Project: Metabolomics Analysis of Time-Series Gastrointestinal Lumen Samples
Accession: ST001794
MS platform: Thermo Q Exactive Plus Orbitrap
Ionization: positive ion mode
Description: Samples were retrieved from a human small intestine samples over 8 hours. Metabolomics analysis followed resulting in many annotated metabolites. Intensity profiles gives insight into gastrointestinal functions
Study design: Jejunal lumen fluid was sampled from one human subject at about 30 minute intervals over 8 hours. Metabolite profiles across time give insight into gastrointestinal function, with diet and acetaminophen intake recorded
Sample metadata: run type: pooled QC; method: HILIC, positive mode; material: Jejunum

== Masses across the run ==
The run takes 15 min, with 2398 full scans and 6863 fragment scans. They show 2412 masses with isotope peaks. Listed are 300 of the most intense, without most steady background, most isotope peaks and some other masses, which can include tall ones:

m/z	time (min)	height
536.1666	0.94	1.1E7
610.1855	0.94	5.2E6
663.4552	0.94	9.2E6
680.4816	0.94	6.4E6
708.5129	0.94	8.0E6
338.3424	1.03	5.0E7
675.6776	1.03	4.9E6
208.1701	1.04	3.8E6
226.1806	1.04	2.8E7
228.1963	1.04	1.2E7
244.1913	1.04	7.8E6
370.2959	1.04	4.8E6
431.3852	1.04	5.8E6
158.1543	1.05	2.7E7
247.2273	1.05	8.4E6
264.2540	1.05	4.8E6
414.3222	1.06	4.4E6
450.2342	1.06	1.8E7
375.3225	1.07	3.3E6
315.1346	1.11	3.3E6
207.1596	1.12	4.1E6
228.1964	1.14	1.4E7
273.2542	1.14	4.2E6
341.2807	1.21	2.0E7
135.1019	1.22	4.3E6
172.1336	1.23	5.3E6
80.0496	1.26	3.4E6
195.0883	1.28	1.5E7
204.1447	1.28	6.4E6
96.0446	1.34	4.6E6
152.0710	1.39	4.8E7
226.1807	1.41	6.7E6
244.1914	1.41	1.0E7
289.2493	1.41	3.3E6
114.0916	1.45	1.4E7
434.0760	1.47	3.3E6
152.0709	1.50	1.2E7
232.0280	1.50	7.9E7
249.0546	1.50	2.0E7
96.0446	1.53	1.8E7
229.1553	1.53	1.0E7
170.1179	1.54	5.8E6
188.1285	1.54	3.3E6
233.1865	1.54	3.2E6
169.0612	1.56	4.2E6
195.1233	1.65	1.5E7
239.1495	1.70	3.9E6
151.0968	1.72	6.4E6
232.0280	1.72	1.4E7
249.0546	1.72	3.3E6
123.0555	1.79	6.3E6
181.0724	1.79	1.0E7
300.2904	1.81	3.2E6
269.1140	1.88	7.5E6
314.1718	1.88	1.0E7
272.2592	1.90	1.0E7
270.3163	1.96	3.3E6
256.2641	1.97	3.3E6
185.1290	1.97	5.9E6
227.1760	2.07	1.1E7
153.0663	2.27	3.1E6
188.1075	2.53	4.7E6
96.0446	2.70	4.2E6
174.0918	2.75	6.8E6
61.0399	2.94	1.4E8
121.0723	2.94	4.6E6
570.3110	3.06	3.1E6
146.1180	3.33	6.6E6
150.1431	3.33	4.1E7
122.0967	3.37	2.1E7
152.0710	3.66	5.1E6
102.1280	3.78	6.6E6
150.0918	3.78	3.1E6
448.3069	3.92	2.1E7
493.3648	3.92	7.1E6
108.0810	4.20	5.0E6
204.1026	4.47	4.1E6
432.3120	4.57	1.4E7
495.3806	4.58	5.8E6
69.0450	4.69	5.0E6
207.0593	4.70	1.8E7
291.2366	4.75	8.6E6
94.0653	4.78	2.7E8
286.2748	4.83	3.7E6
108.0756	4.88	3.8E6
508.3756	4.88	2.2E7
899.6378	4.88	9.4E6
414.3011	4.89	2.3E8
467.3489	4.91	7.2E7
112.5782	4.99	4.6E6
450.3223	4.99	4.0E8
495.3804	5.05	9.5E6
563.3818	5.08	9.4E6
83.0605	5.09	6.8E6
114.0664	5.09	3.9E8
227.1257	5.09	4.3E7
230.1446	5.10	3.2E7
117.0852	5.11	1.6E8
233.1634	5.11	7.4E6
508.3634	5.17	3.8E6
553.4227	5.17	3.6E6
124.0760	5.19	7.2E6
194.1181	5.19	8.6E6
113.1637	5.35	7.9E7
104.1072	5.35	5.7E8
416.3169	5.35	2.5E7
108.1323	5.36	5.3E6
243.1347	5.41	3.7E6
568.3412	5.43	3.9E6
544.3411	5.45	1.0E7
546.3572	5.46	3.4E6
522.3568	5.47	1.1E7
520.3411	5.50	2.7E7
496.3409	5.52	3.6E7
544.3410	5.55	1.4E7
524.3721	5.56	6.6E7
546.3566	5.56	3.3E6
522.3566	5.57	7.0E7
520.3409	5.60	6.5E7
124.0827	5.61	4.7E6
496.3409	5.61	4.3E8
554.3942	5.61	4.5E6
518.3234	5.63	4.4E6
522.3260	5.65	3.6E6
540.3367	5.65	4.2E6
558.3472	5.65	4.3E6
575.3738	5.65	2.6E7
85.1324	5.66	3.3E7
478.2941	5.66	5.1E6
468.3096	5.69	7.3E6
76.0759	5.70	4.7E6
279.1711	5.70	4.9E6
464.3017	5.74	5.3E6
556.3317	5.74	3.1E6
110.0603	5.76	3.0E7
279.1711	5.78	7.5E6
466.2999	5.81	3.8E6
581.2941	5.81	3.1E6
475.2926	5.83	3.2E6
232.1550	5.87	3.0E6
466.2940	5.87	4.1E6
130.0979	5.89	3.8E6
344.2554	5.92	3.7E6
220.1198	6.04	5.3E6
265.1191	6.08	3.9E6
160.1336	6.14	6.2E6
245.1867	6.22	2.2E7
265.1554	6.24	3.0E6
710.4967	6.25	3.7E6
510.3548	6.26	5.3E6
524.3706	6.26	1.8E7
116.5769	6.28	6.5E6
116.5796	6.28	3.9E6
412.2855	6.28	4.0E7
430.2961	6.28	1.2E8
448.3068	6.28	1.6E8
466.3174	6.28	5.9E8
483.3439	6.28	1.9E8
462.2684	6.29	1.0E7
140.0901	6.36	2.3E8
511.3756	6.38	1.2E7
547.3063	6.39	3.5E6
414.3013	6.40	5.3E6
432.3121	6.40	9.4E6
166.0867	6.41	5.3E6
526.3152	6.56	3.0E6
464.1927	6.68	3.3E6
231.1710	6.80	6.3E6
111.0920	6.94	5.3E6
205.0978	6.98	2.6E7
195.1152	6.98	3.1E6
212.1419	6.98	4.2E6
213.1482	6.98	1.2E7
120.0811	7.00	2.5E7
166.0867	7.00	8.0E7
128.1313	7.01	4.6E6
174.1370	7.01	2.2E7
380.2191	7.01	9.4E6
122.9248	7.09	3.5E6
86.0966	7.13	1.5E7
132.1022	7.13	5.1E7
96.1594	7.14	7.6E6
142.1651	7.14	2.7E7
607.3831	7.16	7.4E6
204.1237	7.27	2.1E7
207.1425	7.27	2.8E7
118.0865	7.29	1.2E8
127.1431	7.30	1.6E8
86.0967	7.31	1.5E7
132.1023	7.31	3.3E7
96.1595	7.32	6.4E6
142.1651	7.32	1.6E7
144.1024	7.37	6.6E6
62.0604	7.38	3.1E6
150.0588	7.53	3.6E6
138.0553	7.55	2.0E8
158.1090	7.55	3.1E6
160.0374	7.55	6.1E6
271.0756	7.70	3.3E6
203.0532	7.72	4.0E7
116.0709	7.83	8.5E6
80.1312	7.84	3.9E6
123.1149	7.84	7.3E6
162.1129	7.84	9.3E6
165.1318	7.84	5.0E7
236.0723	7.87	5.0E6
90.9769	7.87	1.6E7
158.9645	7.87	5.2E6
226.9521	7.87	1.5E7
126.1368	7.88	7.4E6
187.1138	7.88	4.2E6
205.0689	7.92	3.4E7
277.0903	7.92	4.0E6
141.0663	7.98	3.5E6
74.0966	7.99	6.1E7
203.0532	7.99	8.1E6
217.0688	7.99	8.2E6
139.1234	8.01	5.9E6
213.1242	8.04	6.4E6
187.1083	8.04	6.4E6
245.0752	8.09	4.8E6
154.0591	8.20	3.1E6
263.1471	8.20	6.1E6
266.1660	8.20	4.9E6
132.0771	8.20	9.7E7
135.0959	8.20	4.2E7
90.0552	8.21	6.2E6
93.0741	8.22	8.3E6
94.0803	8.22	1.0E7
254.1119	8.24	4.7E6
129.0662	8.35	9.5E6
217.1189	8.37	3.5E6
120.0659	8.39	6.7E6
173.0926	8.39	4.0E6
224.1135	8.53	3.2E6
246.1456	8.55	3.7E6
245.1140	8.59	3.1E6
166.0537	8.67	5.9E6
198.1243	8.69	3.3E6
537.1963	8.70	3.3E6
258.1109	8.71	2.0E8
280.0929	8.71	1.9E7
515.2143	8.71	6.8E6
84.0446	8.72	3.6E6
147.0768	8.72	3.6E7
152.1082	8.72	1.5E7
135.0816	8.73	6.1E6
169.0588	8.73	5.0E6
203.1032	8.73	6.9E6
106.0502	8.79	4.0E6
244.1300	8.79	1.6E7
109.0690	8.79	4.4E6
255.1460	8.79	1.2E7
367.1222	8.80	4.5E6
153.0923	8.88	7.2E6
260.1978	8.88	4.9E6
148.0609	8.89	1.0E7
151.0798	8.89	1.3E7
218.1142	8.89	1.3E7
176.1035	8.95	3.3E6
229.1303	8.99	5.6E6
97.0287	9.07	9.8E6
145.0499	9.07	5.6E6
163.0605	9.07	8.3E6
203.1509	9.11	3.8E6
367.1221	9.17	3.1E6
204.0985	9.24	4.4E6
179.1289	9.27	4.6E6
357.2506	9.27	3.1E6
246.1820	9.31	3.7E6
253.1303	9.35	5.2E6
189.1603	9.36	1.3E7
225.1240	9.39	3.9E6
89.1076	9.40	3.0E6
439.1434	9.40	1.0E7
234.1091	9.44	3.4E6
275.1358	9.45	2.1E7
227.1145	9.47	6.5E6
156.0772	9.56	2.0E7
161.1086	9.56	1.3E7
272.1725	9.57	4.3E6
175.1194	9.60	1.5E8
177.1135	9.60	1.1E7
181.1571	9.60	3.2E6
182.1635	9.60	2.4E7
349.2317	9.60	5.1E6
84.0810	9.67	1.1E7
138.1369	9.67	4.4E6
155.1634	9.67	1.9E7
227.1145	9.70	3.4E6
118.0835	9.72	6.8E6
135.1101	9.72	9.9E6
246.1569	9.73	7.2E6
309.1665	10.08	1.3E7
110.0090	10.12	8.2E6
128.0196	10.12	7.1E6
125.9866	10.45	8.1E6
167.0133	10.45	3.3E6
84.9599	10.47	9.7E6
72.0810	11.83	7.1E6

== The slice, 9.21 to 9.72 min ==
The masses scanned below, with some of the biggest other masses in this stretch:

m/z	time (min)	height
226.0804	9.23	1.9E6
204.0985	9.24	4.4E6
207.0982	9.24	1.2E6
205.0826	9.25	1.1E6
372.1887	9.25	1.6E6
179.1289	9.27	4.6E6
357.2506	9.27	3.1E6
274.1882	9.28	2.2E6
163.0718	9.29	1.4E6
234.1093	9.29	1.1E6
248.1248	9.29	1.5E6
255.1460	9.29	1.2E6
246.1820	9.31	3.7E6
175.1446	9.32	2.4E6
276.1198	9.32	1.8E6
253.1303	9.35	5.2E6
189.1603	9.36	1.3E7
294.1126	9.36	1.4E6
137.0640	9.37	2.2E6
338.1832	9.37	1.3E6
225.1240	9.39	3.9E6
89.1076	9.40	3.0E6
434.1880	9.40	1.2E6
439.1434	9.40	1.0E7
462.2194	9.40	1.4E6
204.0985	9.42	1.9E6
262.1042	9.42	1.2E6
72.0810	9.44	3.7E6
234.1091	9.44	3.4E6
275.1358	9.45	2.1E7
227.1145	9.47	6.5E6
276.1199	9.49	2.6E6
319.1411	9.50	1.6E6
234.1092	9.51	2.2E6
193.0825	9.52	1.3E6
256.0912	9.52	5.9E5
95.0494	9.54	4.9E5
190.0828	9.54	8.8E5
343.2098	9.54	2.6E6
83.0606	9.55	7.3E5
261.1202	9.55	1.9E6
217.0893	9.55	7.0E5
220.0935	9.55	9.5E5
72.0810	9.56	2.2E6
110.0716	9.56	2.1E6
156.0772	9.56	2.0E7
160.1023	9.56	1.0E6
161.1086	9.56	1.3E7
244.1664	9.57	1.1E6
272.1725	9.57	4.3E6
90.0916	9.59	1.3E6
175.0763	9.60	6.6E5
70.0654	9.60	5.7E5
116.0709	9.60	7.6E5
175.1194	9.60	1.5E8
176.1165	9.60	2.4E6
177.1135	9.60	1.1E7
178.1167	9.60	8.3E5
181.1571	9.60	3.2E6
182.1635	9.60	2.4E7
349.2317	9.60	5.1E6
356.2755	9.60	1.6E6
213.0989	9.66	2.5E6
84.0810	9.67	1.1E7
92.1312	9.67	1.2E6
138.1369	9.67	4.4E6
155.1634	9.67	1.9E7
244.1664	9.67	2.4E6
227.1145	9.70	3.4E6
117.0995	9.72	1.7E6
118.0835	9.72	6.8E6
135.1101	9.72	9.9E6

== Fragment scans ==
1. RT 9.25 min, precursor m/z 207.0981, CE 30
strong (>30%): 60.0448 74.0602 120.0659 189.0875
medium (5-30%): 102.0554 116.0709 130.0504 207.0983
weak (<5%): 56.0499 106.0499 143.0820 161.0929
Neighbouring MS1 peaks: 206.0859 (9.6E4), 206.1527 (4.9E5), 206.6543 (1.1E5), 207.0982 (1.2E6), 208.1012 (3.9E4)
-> Likely Serinylthreonine, CC(O)C(NC(=O)C(N)CO)C(=O)O or a close isomer (C7H14N2O5, [M+H]+). Estimated probability 0.71.
Peak formulas, by exact mass:
- 207.0983 C7H15N2O5+ (precursor)
- 189.0875 C7H13N2O4+ (H2O lost)
- 143.0820 C6H11N2O2+ (CH2O2 + H2O lost)
- 130.0504 C5H8NO3+ (C2H7NO2 lost)
- 120.0659 C4H10NO3+ (C3H5NO2 lost)
- 116.0709 C5H10NO2+ (C2H5NO3 lost)
- 106.0499 C3H8NO3+ (C4H7NO2 lost)
- 102.0554 C4H8NO2+ (C3H7NO3 lost)
- 74.0602 C3H8NO+ (C4H7NO4 lost)
- 60.0448 C2H6NO+ (C5H9NO4 lost)

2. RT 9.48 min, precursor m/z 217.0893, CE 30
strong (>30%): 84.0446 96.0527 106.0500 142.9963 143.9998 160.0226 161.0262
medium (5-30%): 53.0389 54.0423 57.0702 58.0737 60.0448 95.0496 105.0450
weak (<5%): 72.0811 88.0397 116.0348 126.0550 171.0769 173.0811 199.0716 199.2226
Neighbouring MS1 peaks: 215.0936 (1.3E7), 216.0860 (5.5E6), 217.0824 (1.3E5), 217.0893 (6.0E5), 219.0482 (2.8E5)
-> Likely magnesium adduct ion: MgC4H16N3O4Na+. Estimated probability 0.55.

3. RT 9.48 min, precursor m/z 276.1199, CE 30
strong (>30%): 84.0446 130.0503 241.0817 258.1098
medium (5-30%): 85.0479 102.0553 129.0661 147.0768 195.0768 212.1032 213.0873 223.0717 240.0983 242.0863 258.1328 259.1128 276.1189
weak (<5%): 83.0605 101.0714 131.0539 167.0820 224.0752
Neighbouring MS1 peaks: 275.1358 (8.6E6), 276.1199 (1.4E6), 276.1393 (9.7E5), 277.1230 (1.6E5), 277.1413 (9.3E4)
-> Likely formula C10H17N3O6 ([M+H]+, ion C10H18N3O6+). Estimated probability 0.96.
Structure candidates for C10H17N3O6 [M+H]+, most likely first:
- Gln-Glu, NC(=O)CCC(N)C(=O)NC(CCC(=O)O)C(=O)O 7%
- Glu-Gln, NC(=O)CCC(NC(=O)C(N)CCC(=O)O)C(=O)O 7%
- gamma-Glutamylglutamine, NC(=O)CCC(NC(=O)CCC(N)C(=O)O)C(=O)O 6%
- none of these 80%
Peak formulas, by exact mass:
- 276.1189 C10H18N3O6+ (precursor)
- 258.1098 C10H16N3O5+ (H2O lost)
- 241.0817 C10H13N2O5+ (H2O + NH3 lost)
- 240.0983 C10H14N3O4+ (2 H2O lost)
- 223.0717 C10H11N2O4+ (2 H2O + NH3 lost)
- 213.0873 C9H13N2O4+ (CH5NO2 lost)
- 212.1032 C9H14N3O3+ (CH2O2 + H2O lost)
- 195.0768 C9H11N2O3+
- 167.0820 C8H11N2O2+ (C2H7NO4 lost)
- 147.0768 C5H11N2O3+ (C5H7NO3 lost)
- 130.0503 C5H8NO3+ (C5H10N2O3 lost)
- 129.0661 C5H9N2O2+ (C5H9NO4 lost)
- 102.0553 C4H8NO2+ (C6H10N2O4 lost)
- 84.0446 C4H6NO+ (C6H12N2O5 lost)
- 83.0605 C4H7N2+ (C6H11NO6 lost)

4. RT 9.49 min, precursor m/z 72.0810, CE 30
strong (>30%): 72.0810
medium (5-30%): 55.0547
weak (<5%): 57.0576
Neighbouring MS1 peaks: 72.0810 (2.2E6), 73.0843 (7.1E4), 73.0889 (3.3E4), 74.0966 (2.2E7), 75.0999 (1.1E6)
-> The ion is C4H10N+. May be an in-source fragment. Estimated probability 1.00.
Peak formulas, by exact mass:
- 72.0810 C4H10N+ (precursor)
- 55.0547 C4H7+ (NH3 lost)

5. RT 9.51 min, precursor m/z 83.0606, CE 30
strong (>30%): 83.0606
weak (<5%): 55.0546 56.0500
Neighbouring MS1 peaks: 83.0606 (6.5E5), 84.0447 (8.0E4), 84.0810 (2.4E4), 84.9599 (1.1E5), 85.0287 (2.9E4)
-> Likely formula C4H6N2 ([M+H]+, ion C4H7N2+). A better scan would help confirm this. Estimated probability 0.86.
Structure candidates for C4H6N2 [M+H]+, most likely first:
- Fomepizole, Cc1cn[nH]c1 31%
- 4-methylimidazole, Cc1cnc[nH]1 5%
- N-methylpyrazole, Cn1cccn1 3%
- 5-methyl-1H-pyrazole, Cc1ccn[nH]1 3%
- 1-Methylimidazole, Cn1ccnc1 3%
- none of these 55%
Peak formulas, by exact mass:
- 83.0606 C4H7N2+ (precursor)
- 56.0500 C3H6N+ (HCN lost)

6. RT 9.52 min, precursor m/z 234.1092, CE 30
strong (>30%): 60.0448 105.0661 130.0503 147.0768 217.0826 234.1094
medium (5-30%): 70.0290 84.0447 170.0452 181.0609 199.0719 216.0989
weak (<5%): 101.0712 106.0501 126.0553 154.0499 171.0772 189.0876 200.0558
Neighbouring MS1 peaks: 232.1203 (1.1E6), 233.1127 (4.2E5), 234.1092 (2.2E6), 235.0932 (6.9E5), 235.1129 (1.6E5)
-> [M+H]+ of C8H15N3O5; a weak lead is Ser-Gln, NC(=O)CCC(NC(=O)C(N)CO)C(=O)O or something close to it. Estimated probability 0.64.
Peak formulas, by exact mass:
- 234.1094 C8H16N3O5+ (precursor)
- 217.0826 C8H13N2O5+ (NH3 lost)
- 216.0989 C8H14N3O4+ (H2O lost)
- 199.0719 C8H11N2O4+ (H2O + NH3 lost)
- 181.0609 C8H9N2O3+ (2 H2O + NH3 lost)
- 171.0772 C7H11N2O3+ (CH5NO2 lost)
- 170.0452 C7H8NO4+
- 147.0768 C5H11N2O3+ (C3H5NO2 lost)
- 130.0503 C5H8NO3+ (C3H8N2O2 lost)
- 106.0501 C3H8NO3+ (C5H8N2O2 lost)
- 105.0661 C3H9N2O2+ (C5H7NO3 lost)
- 101.0712 C4H9N2O+ (C4H7NO4 lost)
- 84.0447 C4H6NO+ (C4H10N2O4 lost)
- 70.0290 C3H4NO+ (C5H12N2O4 lost)
- 60.0448 C2H6NO+ (C6H10N2O4 lost)

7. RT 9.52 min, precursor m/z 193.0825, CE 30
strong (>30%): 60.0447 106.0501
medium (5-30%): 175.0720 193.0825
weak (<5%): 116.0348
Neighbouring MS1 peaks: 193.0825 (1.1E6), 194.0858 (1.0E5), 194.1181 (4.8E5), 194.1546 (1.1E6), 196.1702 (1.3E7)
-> [M+H]+ of C6H12N2O5; a weak lead is H-ser-ser-oh, NC(CO)C(=O)NC(CO)C(=O)O or something close to it. Estimated probability 0.66. Class: Carboxylic acids and derivatives.
Peak formulas, by exact mass:
- 193.0825 C6H13N2O5+ (precursor)
- 175.0720 C6H11N2O4+ (H2O lost)
- 106.0501 C3H8NO3+ (C3H5NO2 lost)
- 60.0447 C2H6NO+ (C4H7NO4 lost)

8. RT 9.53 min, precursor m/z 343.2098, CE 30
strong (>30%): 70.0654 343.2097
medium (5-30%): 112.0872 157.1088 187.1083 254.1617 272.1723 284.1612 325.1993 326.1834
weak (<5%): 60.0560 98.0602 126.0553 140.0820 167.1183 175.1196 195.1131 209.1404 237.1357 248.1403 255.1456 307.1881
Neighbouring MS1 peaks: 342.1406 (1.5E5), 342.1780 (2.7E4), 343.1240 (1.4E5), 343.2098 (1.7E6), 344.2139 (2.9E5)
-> [M+H]+ of C14H26N6O4; a weak lead is Arg-Pro-Ala, CC(NC(=O)C1CCCN1C(=O)C(N)CCCN=C(N)N)C(=O)O or something close to it. Estimated probability 0.51.
Structure candidates for C14H26N6O4 [M+H]+, most likely first:
- Arg-Pro-Ala, CC(NC(=O)C1CCCN1C(=O)C(N)CCCN=C(N)N)C(=O)O 35%
- none of these 65%
Peak formulas, by exact mass:
- 343.2097 C14H27N6O4+ (precursor)
- 326.1834 C14H24N5O4+ (NH3 lost)
- 325.1993 C14H25N6O3+ (H2O lost)
- 307.1881 C14H23N6O2+ (2 H2O lost)
- 284.1612 C13H22N3O4+ (CH5N3 lost)
- 272.1723 C11H22N5O3+ (C3H5NO lost)
- 255.1456 C11H19N4O3+ (C3H8N2O lost)
- 254.1617 C11H20N5O2+ (C3H7NO2 lost)
- 248.1403 C13H18N3O2+
- 237.1357 C11H17N4O2+ (C3H10N2O2 lost)
- 209.1404 C10H17N4O+ (C4H10N2O3 lost)
- 195.1131 C10H15N2O2+ (C4H12N4O2 lost)
- 187.1083 C8H15N2O3+ (C6H12N4O lost)
- 175.1196 C6H15N4O2+ (C8H12N2O2 lost)
- 167.1183 C9H15N2O+ (C5H12N4O3 lost)
- 157.1088 C6H13N4O+ (C8H14N2O3 lost)
- 140.0820 C6H10N3O+
- 126.0553 C6H8NO2+
- 112.0872 C5H10N3+
- 98.0602 C5H8NO+
- 70.0654 C4H8N+

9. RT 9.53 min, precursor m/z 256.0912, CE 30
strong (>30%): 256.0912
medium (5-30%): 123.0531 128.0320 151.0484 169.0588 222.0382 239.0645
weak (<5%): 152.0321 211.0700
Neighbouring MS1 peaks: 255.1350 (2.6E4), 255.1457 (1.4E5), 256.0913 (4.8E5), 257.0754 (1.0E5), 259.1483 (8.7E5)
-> Elutes with scan 6, and the two masses fit one molecule, C8H15N3O5, as [M+H]+ there and [M+Na]+ here. [M+Na]+ of C8H15N3O5; a weak lead is Ser-Gln, NC(=O)CCC(NC(=O)C(N)CO)C(=O)O or something close to it. Estimated probability 0.51. Class: Carboxylic acids and derivatives.
Structure candidates for C8H15N3O5 [M+Na]+, most likely first:
- Ser-Gln, NC(=O)CCC(NC(=O)C(N)CO)C(=O)O 42%
- Glutaminyl-serine, NC(=O)CCC(N)C(=O)NC(CO)C(=O)O 4%
- none of these 54%
Peak formulas, by exact mass:
- 256.0912 C8H15N3NaO5+ (precursor)
- 239.0645 C8H12N2NaO5+ (NH3 lost)
- 211.0700 C7H12N2NaO4+ (CH3NO lost)
- 169.0588 C5H10N2NaO3+ (C3H5NO2 lost)
- 152.0321 C5H7NNaO3+ (C3H8N2O2 lost)
- 151.0484 C5H8N2NaO2+ (C3H7NO3 lost)
- 128.0320 C3H7NNaO3+ (C5H8N2O2 lost)
- 123.0531 C4H8N2NaO+ (C4H7NO4 lost)

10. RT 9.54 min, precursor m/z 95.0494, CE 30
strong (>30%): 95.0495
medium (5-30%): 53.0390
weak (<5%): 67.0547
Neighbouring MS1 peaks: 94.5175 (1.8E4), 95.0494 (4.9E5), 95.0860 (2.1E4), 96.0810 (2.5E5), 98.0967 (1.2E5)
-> [M+H]+ of C6H6O; best candidate, uncertain: Phenol, Oc1ccccc1. Estimated probability 0.70.
Structure candidates for C6H6O [M+H]+, most likely first:
- Phenol, Oc1ccccc1 70%
- bicyclo[2.2.0]hex-5-en-2-one, O=C1CC2C=CC12 4%
- none of these 26%
Peak formulas, by exact mass:
- 95.0495 C6H7O+ (precursor)
- 67.0547 C5H7+ (CO lost)
- 53.0390 C4H5+ (C2H2O lost)

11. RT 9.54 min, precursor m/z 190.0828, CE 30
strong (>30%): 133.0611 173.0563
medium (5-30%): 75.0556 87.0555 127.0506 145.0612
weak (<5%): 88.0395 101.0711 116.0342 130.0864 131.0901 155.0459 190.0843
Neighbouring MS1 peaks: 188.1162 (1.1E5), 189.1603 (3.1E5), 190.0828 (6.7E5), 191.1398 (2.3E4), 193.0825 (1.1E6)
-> [M+H]+ of C6H11N3O4; a weak lead is Glycyl-asparagine, NCC(=O)NC(CC(N)=O)C(=O)O or something close to it. Estimated probability 0.67.
Peak formulas, by exact mass:
- 190.0843 C6H12N3O4+ (precursor)
- 173.0563 C6H9N2O4+ (NH3 lost)
- 155.0459 C6H7N2O3+ (H2O + NH3 lost)
- 145.0612 C5H9N2O3+ (CH3NO lost)
- 133.0611 C4H9N2O3+ (C2H3NO lost)
- 127.0506 C5H7N2O2+ (CH5NO2 lost)
- 87.0555 C3H7N2O+ (C3H5NO3 lost)
- 75.0556 C2H7N2O+ (C4H5NO3 lost)

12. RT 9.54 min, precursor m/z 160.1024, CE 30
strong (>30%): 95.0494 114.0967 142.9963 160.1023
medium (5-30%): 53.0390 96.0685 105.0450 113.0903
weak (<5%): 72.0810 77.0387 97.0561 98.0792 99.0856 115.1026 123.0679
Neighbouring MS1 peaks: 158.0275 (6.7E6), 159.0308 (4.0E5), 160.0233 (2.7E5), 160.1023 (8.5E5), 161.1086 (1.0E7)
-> Mass differences fit CH2O2 to 114.0967.

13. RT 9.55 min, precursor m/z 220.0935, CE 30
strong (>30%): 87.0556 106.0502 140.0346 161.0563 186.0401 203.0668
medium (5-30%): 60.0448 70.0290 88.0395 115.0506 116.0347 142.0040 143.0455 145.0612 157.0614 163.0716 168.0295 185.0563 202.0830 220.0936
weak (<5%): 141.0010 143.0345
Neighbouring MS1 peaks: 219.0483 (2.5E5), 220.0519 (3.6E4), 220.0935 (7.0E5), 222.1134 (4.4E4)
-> [M+H]+ of C7H13N3O5; a weak lead is Asparaginyl-Serine, NC(=O)CC(N)C(=O)NC(CO)C(=O)O or something close to it. Estimated probability 0.69.
Peak formulas, by exact mass:
- 220.0936 C7H14N3O5+ (precursor)
- 203.0668 C7H11N2O5+ (NH3 lost)
- 202.0830 C7H12N3O4+ (H2O lost)
- 185.0563 C7H9N2O4+ (H2O + NH3 lost)
- 163.0716 C5H11N2O4+ (C2H3NO lost)
- 161.0563 C5H9N2O4+ (C2H5NO lost)
- 157.0614 C6H9N2O3+ (CH5NO2 lost)
- 145.0612 C5H9N2O3+ (C2H5NO2 lost)
- 143.0455 C5H7N2O3+ (C2H7NO2 lost)
- 143.0345 C6H7O4+ (CH7N3O lost)
- 140.0346 C6H6NO3+
- 116.0347 C4H6NO3+ (C3H8N2O2 lost)
- 115.0506 C4H7N2O2+ (C3H7NO3 lost)
- 106.0502 C3H8NO3+ (C4H6N2O2 lost)
- 88.0395 C3H6NO2+ (C4H8N2O3 lost)
- 87.0556 C3H7N2O+ (C4H7NO4 lost)
- 70.0290 C3H4NO+ (C4H10N2O4 lost)
- 60.0448 C2H6NO+ (C5H8N2O4 lost)

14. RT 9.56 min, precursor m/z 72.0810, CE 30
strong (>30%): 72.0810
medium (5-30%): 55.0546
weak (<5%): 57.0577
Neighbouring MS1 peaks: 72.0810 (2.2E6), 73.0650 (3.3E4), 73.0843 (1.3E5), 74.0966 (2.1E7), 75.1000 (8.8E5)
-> The ion is C4H10N+. Estimated probability 1.00.
Peak formulas, by exact mass:
- 72.0810 C4H10N+ (precursor)
- 55.0546 C4H7+ (NH3 lost)

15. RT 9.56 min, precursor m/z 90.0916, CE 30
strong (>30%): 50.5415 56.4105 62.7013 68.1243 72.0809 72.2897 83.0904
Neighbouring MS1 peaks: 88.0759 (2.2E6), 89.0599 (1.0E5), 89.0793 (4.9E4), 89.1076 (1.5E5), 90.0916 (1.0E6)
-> Likely formula C4H11NO ([M+H]+, ion C4H12NO+). Much of the strong signal is not assigned to this ion.

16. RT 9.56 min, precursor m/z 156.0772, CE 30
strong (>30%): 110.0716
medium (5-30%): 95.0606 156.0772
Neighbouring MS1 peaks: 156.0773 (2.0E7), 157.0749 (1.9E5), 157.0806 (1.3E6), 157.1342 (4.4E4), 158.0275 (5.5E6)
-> The ion is C6H10N3O2+. Estimated probability 1.00. Class: Carboxylic acids and derivatives. May be an in-source fragment.
Peak formulas, by exact mass:
- 156.0772 C6H10N3O2+ (precursor)
- 110.0716 C5H8N3+ (CH2O2 lost)
- 95.0606 C5H7N2+ (CH3NO2 lost)

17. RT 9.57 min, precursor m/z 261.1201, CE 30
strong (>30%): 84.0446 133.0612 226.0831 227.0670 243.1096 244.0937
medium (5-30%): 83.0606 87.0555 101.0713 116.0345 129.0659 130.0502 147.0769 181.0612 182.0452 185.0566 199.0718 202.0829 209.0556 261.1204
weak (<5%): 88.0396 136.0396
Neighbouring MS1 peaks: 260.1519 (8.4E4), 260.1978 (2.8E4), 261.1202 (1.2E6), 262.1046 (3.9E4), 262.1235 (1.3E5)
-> Likely formula C9H16N4O5 ([M+H]+, ion C9H17N4O5+). Estimated probability 1.00. Class: Carboxylic acids and derivatives.
Structure candidates for C9H16N4O5 [M+H]+, most likely first:
- Asn-Gln, NC(=O)CCC(NC(=O)C(N)CC(N)=O)C(=O)O 12%
- Glutaminyl-asparagine, NC(=O)CCC(N)C(=O)NC(CC(N)=O)C(=O)O 6%
- none of these 82%
Peak formulas, by exact mass:
- 261.1204 C9H17N4O5+ (precursor)
- 244.0937 C9H14N3O5+ (NH3 lost)
- 243.1096 C9H15N4O4+ (H2O lost)
- 226.0831 C9H12N3O4+ (H2O + NH3 lost)
- 202.0829 C7H12N3O4+ (C2H5NO lost)
- 199.0718 C8H11N2O4+ (CH6N2O lost)
- 185.0566 C7H9N2O4+ (C2H8N2O lost)
- 182.0452 C8H8NO4+
- 181.0612 C8H9N2O3+
- 147.0769 C5H11N2O3+ (C4H6N2O2 lost)
- 133.0612 C4H9N2O3+ (C5H8N2O2 lost)
- 130.0502 C5H8NO3+ (C4H9N3O2 lost)
- 129.0659 C5H9N2O2+ (C4H8N2O3 lost)
- 116.0345 C4H6NO3+ (C5H11N3O2 lost)
- 101.0713 C4H9N2O+ (C5H8N2O4 lost)
- 88.0396 C3H6NO2+ (C6H11N3O3 lost)
- 87.0555 C3H7N2O+ (C6H10N2O4 lost)
- 84.0446 C4H6NO+ (C5H11N3O4 lost)
- 83.0606 C4H7N2+ (C5H10N2O5 lost)

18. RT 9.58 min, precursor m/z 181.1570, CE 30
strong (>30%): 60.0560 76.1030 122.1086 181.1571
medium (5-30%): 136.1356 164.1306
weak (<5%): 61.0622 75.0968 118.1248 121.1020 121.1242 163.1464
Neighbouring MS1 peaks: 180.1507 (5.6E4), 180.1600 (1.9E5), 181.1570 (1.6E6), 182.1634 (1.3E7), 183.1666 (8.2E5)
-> Mass differences fit NH3 to 164.1306, CH3NO to 136.1356.

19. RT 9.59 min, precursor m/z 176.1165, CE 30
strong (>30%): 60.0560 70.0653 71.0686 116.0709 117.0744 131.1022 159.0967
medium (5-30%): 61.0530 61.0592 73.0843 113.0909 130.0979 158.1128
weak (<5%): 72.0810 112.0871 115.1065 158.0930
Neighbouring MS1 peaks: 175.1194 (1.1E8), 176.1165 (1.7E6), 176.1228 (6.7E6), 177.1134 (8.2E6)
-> Low-mass fragments fit 130.0979 C5H12N3O+, 116.0709 C5H10NO2+, 70.0653 C4H8N+. Commonly read as 70.0653 (proline immonium), though other structures fit. The spectrum may be mixed.

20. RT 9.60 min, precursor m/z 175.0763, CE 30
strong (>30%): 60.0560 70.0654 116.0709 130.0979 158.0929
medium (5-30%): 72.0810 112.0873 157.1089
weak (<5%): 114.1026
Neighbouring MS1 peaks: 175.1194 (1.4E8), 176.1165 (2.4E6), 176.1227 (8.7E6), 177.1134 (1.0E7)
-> Low-mass fragments fit 130.0979 C5H12N3O+, 112.0873 C5H10N3+, 72.0810 C4H10N+, 70.0654 C4H8N+. Commonly read as 70.0654 (proline immonium), though other structures fit. The spectrum may be mixed.

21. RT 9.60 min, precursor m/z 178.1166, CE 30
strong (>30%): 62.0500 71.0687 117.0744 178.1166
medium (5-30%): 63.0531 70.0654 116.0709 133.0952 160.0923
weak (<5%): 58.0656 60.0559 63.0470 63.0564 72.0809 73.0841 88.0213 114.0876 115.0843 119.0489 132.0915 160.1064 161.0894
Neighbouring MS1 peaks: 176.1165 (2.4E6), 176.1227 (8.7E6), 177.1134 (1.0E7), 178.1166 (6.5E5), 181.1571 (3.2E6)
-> Mass differences fit CH3NO to 133.0952.

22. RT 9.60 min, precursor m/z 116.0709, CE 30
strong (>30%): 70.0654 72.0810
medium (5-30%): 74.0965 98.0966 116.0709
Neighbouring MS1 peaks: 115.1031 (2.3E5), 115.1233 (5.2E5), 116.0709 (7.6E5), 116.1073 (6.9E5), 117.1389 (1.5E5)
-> The ion is C5H10NO2+. Estimated probability 1.00. Class: Carboxylic acids and derivatives. May be an in-source fragment.
Peak formulas, by exact mass:
- 116.0709 C5H10NO2+ (precursor)
- 72.0810 C4H10N+ (CO2 lost)
- 70.0654 C4H8N+ (CH2O2 lost)

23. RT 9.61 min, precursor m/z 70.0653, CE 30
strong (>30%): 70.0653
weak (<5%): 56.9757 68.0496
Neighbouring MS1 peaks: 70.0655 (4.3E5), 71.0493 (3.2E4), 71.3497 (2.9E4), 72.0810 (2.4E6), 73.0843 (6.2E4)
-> The ion is C4H8N+. A better scan would help confirm this.

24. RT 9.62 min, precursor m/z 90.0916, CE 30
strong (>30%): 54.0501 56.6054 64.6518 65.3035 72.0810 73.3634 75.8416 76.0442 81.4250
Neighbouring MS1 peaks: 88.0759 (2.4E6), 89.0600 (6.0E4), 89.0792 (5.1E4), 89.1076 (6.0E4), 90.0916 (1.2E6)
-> Likely formula C4H11NO ([M+H]+, ion C4H12NO+). Much of the strong signal is not assigned to this ion.

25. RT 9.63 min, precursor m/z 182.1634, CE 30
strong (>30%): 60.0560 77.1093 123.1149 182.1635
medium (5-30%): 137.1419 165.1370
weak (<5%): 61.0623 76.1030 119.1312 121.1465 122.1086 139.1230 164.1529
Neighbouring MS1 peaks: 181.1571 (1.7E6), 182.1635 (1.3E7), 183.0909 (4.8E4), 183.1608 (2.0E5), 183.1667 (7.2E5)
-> Mass differences fit NH3 to 165.1370, CH3NO to 137.1419.

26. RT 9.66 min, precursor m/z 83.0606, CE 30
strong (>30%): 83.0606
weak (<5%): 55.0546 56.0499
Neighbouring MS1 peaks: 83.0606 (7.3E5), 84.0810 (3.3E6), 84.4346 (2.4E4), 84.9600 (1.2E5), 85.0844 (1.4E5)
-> Likely formula C4H6N2 ([M+H]+, ion C4H7N2+). Estimated probability 0.90. Class: Azoles. A better scan would help confirm this.
Structure candidates for C4H6N2 [M+H]+, most likely first:
- Fomepizole, Cc1cn[nH]c1 47%
- 4-methylimidazole, Cc1cnc[nH]1 5%
- N-methylpyrazole, Cn1cccn1 3%
- none of these 45%
Peak formulas, by exact mass:
- 83.0606 C4H7N2+ (precursor)
- 56.0499 C3H6N+ (HCN lost)

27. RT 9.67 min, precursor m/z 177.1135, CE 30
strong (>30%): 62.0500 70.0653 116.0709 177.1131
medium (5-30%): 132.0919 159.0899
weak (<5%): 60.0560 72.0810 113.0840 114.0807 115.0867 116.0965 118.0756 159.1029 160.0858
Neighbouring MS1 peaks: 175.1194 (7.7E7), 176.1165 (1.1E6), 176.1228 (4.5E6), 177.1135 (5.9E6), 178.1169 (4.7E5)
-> Mass differences fit CH3NO to 132.0919. Low-mass fragments fit 70.0653 C4H8N+. Commonly read as 70.0653 (proline immonium), though other structures fit.

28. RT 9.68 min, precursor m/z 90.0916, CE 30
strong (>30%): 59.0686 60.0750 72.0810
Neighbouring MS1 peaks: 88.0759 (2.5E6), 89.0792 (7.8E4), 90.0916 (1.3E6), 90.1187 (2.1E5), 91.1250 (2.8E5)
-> Tentative composition C4H12NO+.

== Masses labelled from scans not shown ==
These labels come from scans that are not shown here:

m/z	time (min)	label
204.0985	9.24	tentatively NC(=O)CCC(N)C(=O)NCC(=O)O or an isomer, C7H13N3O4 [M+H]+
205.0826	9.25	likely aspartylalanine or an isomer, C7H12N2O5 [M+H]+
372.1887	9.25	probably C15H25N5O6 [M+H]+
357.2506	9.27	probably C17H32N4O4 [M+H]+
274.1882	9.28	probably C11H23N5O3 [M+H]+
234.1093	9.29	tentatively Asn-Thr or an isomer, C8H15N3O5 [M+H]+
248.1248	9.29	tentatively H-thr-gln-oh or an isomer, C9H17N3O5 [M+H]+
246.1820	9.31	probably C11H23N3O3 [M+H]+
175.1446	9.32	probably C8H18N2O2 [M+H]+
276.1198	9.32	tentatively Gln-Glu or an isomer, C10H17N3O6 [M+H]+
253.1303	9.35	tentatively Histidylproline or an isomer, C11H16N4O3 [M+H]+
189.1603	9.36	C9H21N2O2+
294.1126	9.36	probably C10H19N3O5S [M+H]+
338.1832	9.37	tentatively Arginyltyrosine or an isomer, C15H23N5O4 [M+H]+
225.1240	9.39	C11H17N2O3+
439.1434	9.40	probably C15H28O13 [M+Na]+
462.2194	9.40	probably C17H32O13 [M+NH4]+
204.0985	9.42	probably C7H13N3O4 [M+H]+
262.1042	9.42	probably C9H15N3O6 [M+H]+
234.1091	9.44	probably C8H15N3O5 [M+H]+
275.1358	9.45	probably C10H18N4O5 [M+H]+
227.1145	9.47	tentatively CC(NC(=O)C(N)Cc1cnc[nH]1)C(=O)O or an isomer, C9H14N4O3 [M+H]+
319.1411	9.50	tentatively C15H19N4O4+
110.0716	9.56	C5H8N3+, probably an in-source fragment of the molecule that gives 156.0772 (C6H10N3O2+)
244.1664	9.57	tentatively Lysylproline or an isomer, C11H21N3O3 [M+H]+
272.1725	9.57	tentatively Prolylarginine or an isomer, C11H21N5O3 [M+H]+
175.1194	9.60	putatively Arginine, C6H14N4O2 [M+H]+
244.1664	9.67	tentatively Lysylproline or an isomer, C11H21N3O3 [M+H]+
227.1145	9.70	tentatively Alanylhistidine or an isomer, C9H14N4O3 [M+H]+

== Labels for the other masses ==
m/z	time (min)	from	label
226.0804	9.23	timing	probably [M+Na]+ of the molecule that gives 204.0985 (tentatively NC(=O)CCC(N)C(=O)NCC(=O)O or an isomer)
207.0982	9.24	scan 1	likely Serinylthreonine or an isomer, C7H14N2O5 [M+H]+
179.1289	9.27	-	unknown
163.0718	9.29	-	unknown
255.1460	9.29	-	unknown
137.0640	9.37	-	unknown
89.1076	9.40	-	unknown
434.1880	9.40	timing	probably [M+NH4]+ of the molecule that gives 439.1434 (C15H28O13)
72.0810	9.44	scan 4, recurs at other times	C4H10N+ (perhaps background, or a peak's tail)
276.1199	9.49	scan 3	probably C10H17N3O6 [M+H]+
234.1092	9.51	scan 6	tentatively Ser-Gln or an isomer, C8H15N3O5 [M+H]+
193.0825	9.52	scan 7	tentatively H-ser-ser-oh or an isomer, C6H12N2O5 [M+H]+
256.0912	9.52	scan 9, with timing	probably [M+Na]+ of the molecule that gives 234.1092 (tentatively Ser-Gln or an isomer)
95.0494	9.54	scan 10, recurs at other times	tentatively Phenol, C6H6O [M+H]+ (perhaps background, or a peak's tail)
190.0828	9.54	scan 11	tentatively Glycyl-asparagine or an isomer, C6H11N3O4 [M+H]+
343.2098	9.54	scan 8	tentatively Arg-Pro-Ala or an isomer, C14H26N6O4 [M+H]+
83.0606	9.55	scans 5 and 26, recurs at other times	probably C4H6N2 [M+H]+ (perhaps background, or a peak's tail)
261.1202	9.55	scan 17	probably C9H16N4O5 [M+H]+
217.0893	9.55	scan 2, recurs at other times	probably a magnesium adduct ion (perhaps background, or a peak's tail)
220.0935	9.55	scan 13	tentatively Asparaginyl-Serine or an isomer, C7H13N3O5 [M+H]+
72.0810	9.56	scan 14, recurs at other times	C4H10N+ (perhaps background, or a peak's tail)
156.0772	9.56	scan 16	C6H10N3O2+
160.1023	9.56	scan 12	unknown
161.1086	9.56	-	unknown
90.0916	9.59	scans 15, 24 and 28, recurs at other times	probably C4H11NO [M+H]+ (the spectrum may be mixed) (perhaps background, or a peak's tail)
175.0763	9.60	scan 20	unknown
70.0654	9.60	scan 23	probably C4H8N+
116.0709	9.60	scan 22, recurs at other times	C5H10NO2+ (perhaps background, or a peak's tail)
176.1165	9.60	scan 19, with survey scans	probably an isotope peak of 175.1194
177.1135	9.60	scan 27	unknown
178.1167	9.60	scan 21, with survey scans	probably an isotope peak of 175.1194
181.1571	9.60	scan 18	unknown
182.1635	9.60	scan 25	unknown
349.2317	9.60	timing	probably [2M+H]+ of the molecule that gives 175.1194 (putatively Arginine)
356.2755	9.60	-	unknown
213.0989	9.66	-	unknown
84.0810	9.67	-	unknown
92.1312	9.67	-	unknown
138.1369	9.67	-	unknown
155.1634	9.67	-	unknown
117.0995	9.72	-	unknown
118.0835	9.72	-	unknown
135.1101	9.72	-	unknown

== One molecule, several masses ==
- At 9.24 min, 2 masses probably come from one molecule, tentatively NC(=O)CCC(N)C(=O)NCC(=O)O or an isomer (C7H13N3O4): 204.0985 [M+H]+ and 226.0804 [M+Na]+.
- At 9.40 min, 2 masses probably come from one molecule, C15H28O13: 439.1434 [M+Na]+ and 434.1880 [M+NH4]+.
- At 9.51 min, 2 masses probably come from one molecule, tentatively Ser-Gln or an isomer (C8H15N3O5): 234.1092 [M+H]+ and 256.0912 [M+Na]+.
- At 9.60 min, 2 masses probably come from one molecule, putatively Arginine (C6H14N4O2): 175.1194 [M+H]+ and 349.2317 [2M+H]+.